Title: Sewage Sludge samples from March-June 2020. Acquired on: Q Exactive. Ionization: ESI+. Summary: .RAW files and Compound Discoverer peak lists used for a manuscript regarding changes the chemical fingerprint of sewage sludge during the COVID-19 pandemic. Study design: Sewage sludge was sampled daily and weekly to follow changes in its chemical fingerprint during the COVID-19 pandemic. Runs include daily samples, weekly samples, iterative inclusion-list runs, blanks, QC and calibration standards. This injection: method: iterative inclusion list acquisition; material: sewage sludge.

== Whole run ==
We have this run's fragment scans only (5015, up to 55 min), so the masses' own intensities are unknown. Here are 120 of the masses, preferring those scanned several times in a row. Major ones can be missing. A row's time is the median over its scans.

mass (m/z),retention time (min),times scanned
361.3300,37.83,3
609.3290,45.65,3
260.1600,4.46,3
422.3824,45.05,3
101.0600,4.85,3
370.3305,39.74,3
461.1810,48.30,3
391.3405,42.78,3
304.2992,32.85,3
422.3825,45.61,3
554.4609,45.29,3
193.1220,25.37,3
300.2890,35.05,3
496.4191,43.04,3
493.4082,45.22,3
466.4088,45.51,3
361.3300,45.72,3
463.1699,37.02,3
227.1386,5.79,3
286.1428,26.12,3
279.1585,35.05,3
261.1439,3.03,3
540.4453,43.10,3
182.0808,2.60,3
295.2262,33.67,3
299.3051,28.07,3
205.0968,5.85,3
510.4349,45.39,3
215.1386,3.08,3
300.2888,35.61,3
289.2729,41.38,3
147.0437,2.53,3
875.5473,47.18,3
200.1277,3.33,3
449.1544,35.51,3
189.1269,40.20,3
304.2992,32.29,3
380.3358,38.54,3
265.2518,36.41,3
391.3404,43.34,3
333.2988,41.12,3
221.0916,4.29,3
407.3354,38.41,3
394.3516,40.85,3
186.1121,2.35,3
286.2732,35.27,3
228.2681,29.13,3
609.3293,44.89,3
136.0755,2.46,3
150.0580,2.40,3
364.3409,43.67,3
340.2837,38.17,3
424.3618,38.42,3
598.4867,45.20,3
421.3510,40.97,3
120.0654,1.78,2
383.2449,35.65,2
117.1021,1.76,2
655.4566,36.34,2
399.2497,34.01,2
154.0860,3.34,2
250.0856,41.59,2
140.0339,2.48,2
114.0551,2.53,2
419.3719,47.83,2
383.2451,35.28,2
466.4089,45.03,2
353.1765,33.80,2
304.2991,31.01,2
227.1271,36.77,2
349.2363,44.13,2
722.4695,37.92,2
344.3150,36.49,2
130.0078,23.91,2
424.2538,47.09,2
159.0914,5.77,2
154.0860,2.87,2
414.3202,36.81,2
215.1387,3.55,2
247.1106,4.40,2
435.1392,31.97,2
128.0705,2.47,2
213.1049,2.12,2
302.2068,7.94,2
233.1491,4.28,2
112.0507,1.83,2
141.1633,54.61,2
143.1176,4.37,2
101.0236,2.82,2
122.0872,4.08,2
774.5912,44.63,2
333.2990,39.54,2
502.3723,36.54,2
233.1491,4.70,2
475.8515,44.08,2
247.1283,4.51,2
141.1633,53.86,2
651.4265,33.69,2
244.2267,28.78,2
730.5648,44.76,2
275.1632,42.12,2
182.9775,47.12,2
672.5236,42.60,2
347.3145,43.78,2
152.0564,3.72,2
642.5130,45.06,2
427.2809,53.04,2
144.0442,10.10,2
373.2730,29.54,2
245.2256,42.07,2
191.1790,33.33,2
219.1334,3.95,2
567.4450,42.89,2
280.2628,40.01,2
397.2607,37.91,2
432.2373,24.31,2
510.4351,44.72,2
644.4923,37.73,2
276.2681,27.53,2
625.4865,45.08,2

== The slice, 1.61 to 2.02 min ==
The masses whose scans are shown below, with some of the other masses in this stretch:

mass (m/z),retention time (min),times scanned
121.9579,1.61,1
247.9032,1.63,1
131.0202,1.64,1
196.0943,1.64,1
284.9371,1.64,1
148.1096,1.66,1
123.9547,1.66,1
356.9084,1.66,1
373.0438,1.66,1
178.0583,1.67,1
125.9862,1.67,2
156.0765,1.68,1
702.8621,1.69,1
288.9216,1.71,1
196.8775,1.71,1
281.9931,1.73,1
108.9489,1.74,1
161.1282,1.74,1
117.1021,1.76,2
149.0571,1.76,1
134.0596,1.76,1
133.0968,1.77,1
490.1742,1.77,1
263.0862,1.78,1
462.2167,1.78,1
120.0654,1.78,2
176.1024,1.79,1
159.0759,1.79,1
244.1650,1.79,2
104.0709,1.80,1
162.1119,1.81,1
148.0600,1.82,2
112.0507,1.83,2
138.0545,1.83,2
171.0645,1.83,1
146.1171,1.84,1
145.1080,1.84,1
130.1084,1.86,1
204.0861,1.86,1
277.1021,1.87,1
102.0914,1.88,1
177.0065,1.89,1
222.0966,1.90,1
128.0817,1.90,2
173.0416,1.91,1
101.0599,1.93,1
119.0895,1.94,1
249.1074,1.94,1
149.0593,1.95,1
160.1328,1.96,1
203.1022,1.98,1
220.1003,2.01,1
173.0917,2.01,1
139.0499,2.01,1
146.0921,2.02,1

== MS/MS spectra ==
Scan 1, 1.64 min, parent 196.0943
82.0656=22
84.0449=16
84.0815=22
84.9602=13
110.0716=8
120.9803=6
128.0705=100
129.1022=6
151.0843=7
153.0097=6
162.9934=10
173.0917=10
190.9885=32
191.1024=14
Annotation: Small ions: 129.1022 C6H13N2O+, 128.0705 C6H10NO2+, 84.0449 C4H6NO+, 82.0656 C5H8N+. Commonly read as 84.0449 (glutamate or glutamine fragment), though other structures fit. Formula: undetermined. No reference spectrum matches.

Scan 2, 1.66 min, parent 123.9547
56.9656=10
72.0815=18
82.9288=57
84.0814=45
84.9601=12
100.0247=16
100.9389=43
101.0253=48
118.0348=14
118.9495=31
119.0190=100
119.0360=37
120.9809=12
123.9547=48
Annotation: Formula: undetermined. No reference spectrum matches.

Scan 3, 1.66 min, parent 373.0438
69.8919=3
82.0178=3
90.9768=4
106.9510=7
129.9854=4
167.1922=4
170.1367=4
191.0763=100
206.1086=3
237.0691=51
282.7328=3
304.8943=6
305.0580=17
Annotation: Formula candidates: C12H13N4O8S+, score 0.17. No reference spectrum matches.

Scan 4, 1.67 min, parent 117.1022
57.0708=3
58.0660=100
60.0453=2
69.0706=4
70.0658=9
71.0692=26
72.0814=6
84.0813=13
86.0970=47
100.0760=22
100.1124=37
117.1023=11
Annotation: Composition C5H13N2O+; not identified further.

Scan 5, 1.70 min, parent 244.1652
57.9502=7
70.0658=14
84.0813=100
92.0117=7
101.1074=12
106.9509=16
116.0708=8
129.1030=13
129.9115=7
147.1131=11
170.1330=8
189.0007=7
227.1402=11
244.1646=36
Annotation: Tentatively Lysylproline, NCCCCC(N)C(=O)N1CCCC1C(=O)O or a related isomer (C11H21N3O3, [M+H]+).
Peak assignments: m/z 70.0658 C4H8N+; m/z 84.0813 C5H10N+; m/z 101.1074 C5H13N2+; m/z 116.0708 C5H10NO2+; m/z 129.1030 C6H13N2O+; m/z 147.1131 C6H15N2O2+; m/z 227.1402 C11H19N2O3+; m/z 244.1646 C11H22N3O3+ (precursor)

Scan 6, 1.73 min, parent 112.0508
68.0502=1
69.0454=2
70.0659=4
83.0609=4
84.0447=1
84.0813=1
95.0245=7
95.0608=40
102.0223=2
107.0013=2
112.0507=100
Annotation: C4H6N3O+; most likely C4H5N3O as [M+H]+. No structure assigned.

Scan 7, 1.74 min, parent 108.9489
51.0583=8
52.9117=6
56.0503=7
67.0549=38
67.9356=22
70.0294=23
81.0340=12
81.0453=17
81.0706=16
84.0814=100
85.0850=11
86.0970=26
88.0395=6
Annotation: Formula: undetermined. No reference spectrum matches.

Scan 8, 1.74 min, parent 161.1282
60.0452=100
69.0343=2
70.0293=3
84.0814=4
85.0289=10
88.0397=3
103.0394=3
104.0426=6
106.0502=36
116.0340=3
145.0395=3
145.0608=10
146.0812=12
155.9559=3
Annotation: Best ion formula, uncertain: C7H17N2O2+.
Peak assignments: m/z 60.0452 C2H6NO+; m/z 85.0289 C4H5O2+

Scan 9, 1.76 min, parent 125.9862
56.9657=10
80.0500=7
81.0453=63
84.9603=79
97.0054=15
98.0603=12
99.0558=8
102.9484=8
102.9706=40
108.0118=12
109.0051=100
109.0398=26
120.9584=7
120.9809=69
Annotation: Likely inorganic or metal-containing ion. A better scan would help confirm this.

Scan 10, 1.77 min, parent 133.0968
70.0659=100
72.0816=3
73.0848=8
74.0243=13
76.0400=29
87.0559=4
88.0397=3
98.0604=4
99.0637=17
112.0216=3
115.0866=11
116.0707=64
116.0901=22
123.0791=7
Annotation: Likely Ornithine, NCCCC(N)C(=O)O (C5H12N2O2, [M+H]+).
Peak assignments: m/z 70.0659 C4H8N+; m/z 74.0243 C2H4NO2+; m/z 76.0400 C2H6NO2+; m/z 98.0604 C5H8NO+; m/z 115.0866 C5H11N2O+; m/z 116.0707 C5H10NO2+
Structure candidates for C5H12N2O2 [M+H]+, most likely first: Ornithine, NCCCC(N)C(=O)O 0.78; other 0.22

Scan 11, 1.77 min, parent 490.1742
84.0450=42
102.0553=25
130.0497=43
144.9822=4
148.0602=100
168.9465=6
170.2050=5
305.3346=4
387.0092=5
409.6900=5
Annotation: Probably not a sample metabolite as such: magnesium adduct ion, MgC17H30N4O11+.

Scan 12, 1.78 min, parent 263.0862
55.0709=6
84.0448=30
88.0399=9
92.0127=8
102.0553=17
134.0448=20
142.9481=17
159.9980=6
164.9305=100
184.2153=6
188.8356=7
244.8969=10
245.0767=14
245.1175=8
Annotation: Neutral losses: H2O to 245.0767, C5H7NO3 to 134.0448. Small ions: 102.0553 C4H8NO2+, 88.0399 C3H6NO2+, 84.0448 C4H6NO+. Commonly read as 84.0448 (glutamate or glutamine fragment), though other structures fit. Formula: undetermined. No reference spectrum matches.

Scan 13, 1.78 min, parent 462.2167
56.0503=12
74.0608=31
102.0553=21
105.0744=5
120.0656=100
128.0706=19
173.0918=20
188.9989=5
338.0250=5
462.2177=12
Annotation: Small ions: 128.0706 C6H10NO2+, 120.0656 C4H10NO3+, 102.0553 C4H8NO2+. Formula: undetermined. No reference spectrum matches.

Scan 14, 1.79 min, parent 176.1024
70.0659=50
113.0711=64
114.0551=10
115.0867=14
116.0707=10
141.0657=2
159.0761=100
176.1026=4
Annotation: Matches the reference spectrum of Citrulline. Formula C6H13N3O3, ion [M+H]+, structure NC(CCCNC(=N)O)C(=O)O.
Peak assignments: m/z 70.0659 C4H8N+; m/z 113.0711 C5H9N2O+; m/z 114.0551 C5H8NO2+; m/z 115.0867 C5H11N2O+; m/z 116.0707 C5H10NO2+ from *CCCC(N)C(=O)O; m/z 141.0657 C6H9N2O2+; m/z 159.0761 C6H11N2O3+; m/z 176.1026 C6H14N3O3+ (precursor)

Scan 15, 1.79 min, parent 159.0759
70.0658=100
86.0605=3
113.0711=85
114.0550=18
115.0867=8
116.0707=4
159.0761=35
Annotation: Comes out with scan 14, and the two masses fit one molecule, C6H13N3O3, as [M+H]+ there and [M+H-NH3]+ here. The ion is then C6H11N2O3+.
Peak assignments: m/z 70.0658 C4H8N+; m/z 113.0711 C5H9N2O+; m/z 114.0550 C5H8NO2+; m/z 115.0867 C5H11N2O+; m/z 159.0761 C6H11N2O3+ (precursor)
Structure candidates for C6H10N2O3 [M+H]+, most likely first: NC(CCCN=C=O)C(=O)O (in silico) 0.09; 2-oxo-1,3-diazepane-4-carboxylic acid, O=C1NCCCC(C(=O)O)N1 0.07; other 0.84

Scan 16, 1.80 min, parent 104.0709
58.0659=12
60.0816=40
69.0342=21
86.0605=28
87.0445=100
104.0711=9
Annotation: Likely gamma-Aminobutyric acid, NCCCC(=O)O (C4H9NO2, [M+H]+).
Peak assignments: m/z 58.0659 C3H8N+; m/z 60.0816 C3H10N+; m/z 69.0342 C4H5O+; m/z 86.0605 C4H8NO+; m/z 87.0445 C4H7O2+; m/z 104.0711 C4H10NO2+ (precursor)
Structure candidates for C4H9NO2 [M+H]+, most likely first: gamma-Aminobutyric acid, NCCCC(=O)O 0.73; other 0.27

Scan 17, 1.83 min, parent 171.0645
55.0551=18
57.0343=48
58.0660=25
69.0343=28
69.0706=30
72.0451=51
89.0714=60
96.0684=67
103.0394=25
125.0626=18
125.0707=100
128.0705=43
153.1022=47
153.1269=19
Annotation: Best ion formula, uncertain: C8H11O4+. Another ion of the same compound would help confirm this.

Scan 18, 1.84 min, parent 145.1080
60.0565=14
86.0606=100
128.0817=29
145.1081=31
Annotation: Likely 4-guanidinobutanamide, NC(=O)CCCN=C(N)N (C5H12N4O, [M+H]+).
Peak assignments: m/z 86.0606 C4H8NO+ from *CCCC(N)=O; m/z 128.0817 C5H10N3O+; m/z 145.1081 C5H13N4O+ (precursor)
Structure candidates for C5H12N4O [M+H]+, most likely first: 4-guanidinobutanamide, NC(=O)CCCN=C(N)N 0.82; other 0.18

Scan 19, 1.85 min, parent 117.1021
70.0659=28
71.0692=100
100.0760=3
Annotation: Composition C5H13N2O+; not identified further. Much of the strong signal is not assigned to this ion.

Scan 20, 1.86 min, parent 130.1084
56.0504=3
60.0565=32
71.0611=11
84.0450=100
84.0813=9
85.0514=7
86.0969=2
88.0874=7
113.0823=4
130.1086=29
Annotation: C4H12N5+; most likely C4H11N5 as [M+H]+. No structure assigned. Much of the strong signal is not assigned to this ion.

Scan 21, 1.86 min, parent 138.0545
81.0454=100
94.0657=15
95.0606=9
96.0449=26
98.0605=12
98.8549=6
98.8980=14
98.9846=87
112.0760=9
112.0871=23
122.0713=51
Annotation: Best ion formula, uncertain: C7H8NO2+. Possibly formed in the source. Much of the strong signal is not assigned to this ion.

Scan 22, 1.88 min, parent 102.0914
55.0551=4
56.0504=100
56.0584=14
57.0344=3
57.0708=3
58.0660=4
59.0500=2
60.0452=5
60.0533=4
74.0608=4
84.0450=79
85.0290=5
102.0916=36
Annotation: Best ion formula, uncertain: C5H12NO+. Possibly formed in the source.
Peak assignments: m/z 56.0504 C3H6N+; m/z 58.0660 C3H8N+; m/z 60.0452 C2H6NO+; m/z 102.0916 C5H12NO+ (precursor)

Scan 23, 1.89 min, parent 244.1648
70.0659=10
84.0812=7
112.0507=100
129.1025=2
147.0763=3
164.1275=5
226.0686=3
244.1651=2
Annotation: Best ion formula, uncertain: C11H22N3O3+.
Peak assignments: m/z 70.0659 C4H8N+; m/z 84.0812 C5H10N+; m/z 112.0507 C4H6N3O+; m/z 164.1275 C7H18NO3+; m/z 244.1651 C11H22N3O3+ (precursor)

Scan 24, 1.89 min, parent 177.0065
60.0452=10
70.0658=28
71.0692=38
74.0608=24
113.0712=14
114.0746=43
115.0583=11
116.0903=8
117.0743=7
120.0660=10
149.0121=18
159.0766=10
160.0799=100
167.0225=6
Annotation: Neutral losses: CO to 149.0121. Formula: undetermined. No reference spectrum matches.

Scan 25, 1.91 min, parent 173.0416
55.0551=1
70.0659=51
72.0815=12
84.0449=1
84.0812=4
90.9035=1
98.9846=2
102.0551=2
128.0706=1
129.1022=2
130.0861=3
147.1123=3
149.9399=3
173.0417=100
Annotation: Formula: undetermined. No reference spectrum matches.

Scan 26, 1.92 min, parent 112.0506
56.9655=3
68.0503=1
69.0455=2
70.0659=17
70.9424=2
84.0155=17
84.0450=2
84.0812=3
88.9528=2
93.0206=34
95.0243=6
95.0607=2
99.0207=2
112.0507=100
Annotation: Composition C4H6N3O+; not identified further. A better scan would help confirm this.

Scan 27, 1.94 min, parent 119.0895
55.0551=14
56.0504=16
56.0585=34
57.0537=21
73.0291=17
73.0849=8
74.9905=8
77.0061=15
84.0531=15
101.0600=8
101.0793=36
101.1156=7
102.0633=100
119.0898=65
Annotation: Neutral losses: NH3 to 102.0633, H2O to 101.0793, H2O + NH3 to 84.0531. Formula: undetermined. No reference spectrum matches.

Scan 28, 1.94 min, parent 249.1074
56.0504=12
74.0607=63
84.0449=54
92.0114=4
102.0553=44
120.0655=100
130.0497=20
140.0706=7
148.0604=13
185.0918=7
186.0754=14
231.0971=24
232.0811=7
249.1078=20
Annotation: Likely gamma-glutamylthreonine, CC(O)C(NC(=O)CCC(N)C(=O)O)C(=O)O (C9H16N2O6, [M+H]+).
Peak assignments: m/z 56.0504 C3H6N+; m/z 74.0607 C3H8NO+; m/z 84.0449 C4H6NO+; m/z 102.0553 C4H8NO2+ from *CCC(N)C(=O)O; m/z 120.0655 C4H10NO3+ from *NC(C(=O)O)C(C)O; m/z 130.0497 C5H8NO3+ from *C(=O)CCC(N)C(=O)O; m/z 140.0706 C7H10NO2+; m/z 148.0604 C5H10NO4+ from *C(=O)NC(C(=O)O)C(C)O; m/z 185.0918 C8H13N2O3+; m/z 231.0971 C9H15N2O5+; m/z 232.0811 C9H14NO6+; m/z 249.1078 C9H17N2O6+ (precursor)
Structure candidates for C9H16N2O6 [M+H]+, most likely first: gamma-glutamylthreonine, CC(O)C(NC(=O)CCC(N)C(=O)O)C(=O)O 0.77; other 0.23

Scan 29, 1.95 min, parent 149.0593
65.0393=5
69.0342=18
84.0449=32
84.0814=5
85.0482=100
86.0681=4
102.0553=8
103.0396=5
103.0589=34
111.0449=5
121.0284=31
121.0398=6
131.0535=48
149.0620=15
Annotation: C9H9O2+; most likely C9H8O2 as [M+H]+. No structure assigned. Much of the strong signal is not assigned to this ion.

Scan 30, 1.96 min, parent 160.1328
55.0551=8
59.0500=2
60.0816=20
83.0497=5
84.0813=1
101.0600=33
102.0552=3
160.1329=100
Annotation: Composition C8H18NO2+; not identified further.
Peak assignments: m/z 55.0551 C4H7+; m/z 59.0500 C3H7O+; m/z 60.0816 C3H10N+; m/z 83.0497 C5H7O+; m/z 101.0600 C5H9O2+; m/z 102.0552 C4H8NO2+; m/z 160.1329 C8H18NO2+ (precursor)

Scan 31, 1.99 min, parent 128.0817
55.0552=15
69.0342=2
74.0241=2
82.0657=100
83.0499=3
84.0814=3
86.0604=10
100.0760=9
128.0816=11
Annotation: Appears at about the same time as scan 18, and together they fit one molecule, C5H12N4O, as [M+H]+ there and [M+H-NH3]+ here. So this ion is probably C5H10N3O+.

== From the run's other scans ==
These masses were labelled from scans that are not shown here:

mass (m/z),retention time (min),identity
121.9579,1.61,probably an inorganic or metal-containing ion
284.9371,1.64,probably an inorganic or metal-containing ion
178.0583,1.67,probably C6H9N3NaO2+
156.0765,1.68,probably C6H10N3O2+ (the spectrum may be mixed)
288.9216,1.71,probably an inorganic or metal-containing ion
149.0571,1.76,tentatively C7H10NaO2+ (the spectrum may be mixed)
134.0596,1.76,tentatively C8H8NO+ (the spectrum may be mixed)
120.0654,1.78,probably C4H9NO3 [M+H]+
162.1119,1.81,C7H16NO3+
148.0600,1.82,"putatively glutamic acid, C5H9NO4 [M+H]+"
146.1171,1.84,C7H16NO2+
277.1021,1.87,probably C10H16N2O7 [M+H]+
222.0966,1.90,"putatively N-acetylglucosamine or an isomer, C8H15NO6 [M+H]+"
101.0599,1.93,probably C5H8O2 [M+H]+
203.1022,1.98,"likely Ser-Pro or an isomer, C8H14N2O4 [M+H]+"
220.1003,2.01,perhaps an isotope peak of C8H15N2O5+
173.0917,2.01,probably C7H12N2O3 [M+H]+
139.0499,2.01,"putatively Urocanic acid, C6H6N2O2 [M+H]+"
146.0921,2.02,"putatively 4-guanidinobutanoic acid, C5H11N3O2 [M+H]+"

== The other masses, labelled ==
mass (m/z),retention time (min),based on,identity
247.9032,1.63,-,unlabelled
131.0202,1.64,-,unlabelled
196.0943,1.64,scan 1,unlabelled
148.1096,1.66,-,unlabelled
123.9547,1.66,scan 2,unlabelled
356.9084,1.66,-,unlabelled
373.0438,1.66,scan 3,unlabelled
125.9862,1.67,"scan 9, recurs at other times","probably an inorganic or metal-containing ion (perhaps background, or a peak's tail)"
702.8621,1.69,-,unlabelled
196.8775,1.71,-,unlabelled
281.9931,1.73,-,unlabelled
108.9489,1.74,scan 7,unlabelled
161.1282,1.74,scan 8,tentatively C7H17N2O2+
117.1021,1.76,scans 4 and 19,probably C5H13N2O+
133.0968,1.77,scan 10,"likely Ornithine, C5H12N2O2 [M+H]+"
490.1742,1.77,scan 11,probably a magnesium adduct ion
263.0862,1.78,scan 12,unlabelled
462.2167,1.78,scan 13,unlabelled
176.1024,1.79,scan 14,"putatively Citrulline, C6H13N3O3 [M+H]+"
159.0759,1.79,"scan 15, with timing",probably [M+H-NH3]+ of the molecule that gives 176.1024 (putatively Citrulline)
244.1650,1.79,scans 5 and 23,"tentatively Lysylproline or an isomer, C11H21N3O3 [M+H]+"
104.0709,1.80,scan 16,"likely gamma-Aminobutyric acid, C4H9NO2 [M+H]+"
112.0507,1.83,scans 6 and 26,probably C4H5N3O [M+H]+
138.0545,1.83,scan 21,tentatively C7H8NO2+ (the spectrum may be mixed)
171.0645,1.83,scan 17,tentatively C8H11O4+
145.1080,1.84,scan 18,"likely 4-guanidinobutanamide, C5H12N4O [M+H]+"
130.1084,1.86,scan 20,probably C4H11N5 [M+H]+ (the spectrum may be mixed)
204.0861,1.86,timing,probably [M+H-H2O]+ of the molecule that gives 222.0966 (putatively N-acetylglucosamine or an isomer)
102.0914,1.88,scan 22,tentatively C5H12NO+
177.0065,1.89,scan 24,unlabelled
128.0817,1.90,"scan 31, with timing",probably [M+H-NH3]+ of the molecule that gives 145.1080 (likely 4-guanidinobutanamide)
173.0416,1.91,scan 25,unlabelled
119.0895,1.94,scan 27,unlabelled
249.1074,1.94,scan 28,"likely gamma-glutamylthreonine, C9H16N2O6 [M+H]+"
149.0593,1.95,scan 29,probably C9H8O2 [M+H]+ (the spectrum may be mixed)
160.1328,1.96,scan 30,C8H18NO2+

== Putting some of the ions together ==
- At 1.79 min, 2 masses probably come from one molecule, putatively Citrulline (C6H13N3O3): 176.1024 [M+H]+ and 159.0759 [M+H-NH3]+.
- At 1.84 min, 2 masses probably come from one molecule, likely 4-guanidinobutanamide (C5H12N4O): 145.1080 [M+H]+ and 128.0817 [M+H-NH3]+.
- At 1.90 min, 2 masses probably come from one molecule, putatively N-acetylglucosamine or an isomer (C8H15NO6): 222.0966 [M+H]+ and 204.0861 [M+H-H2O]+.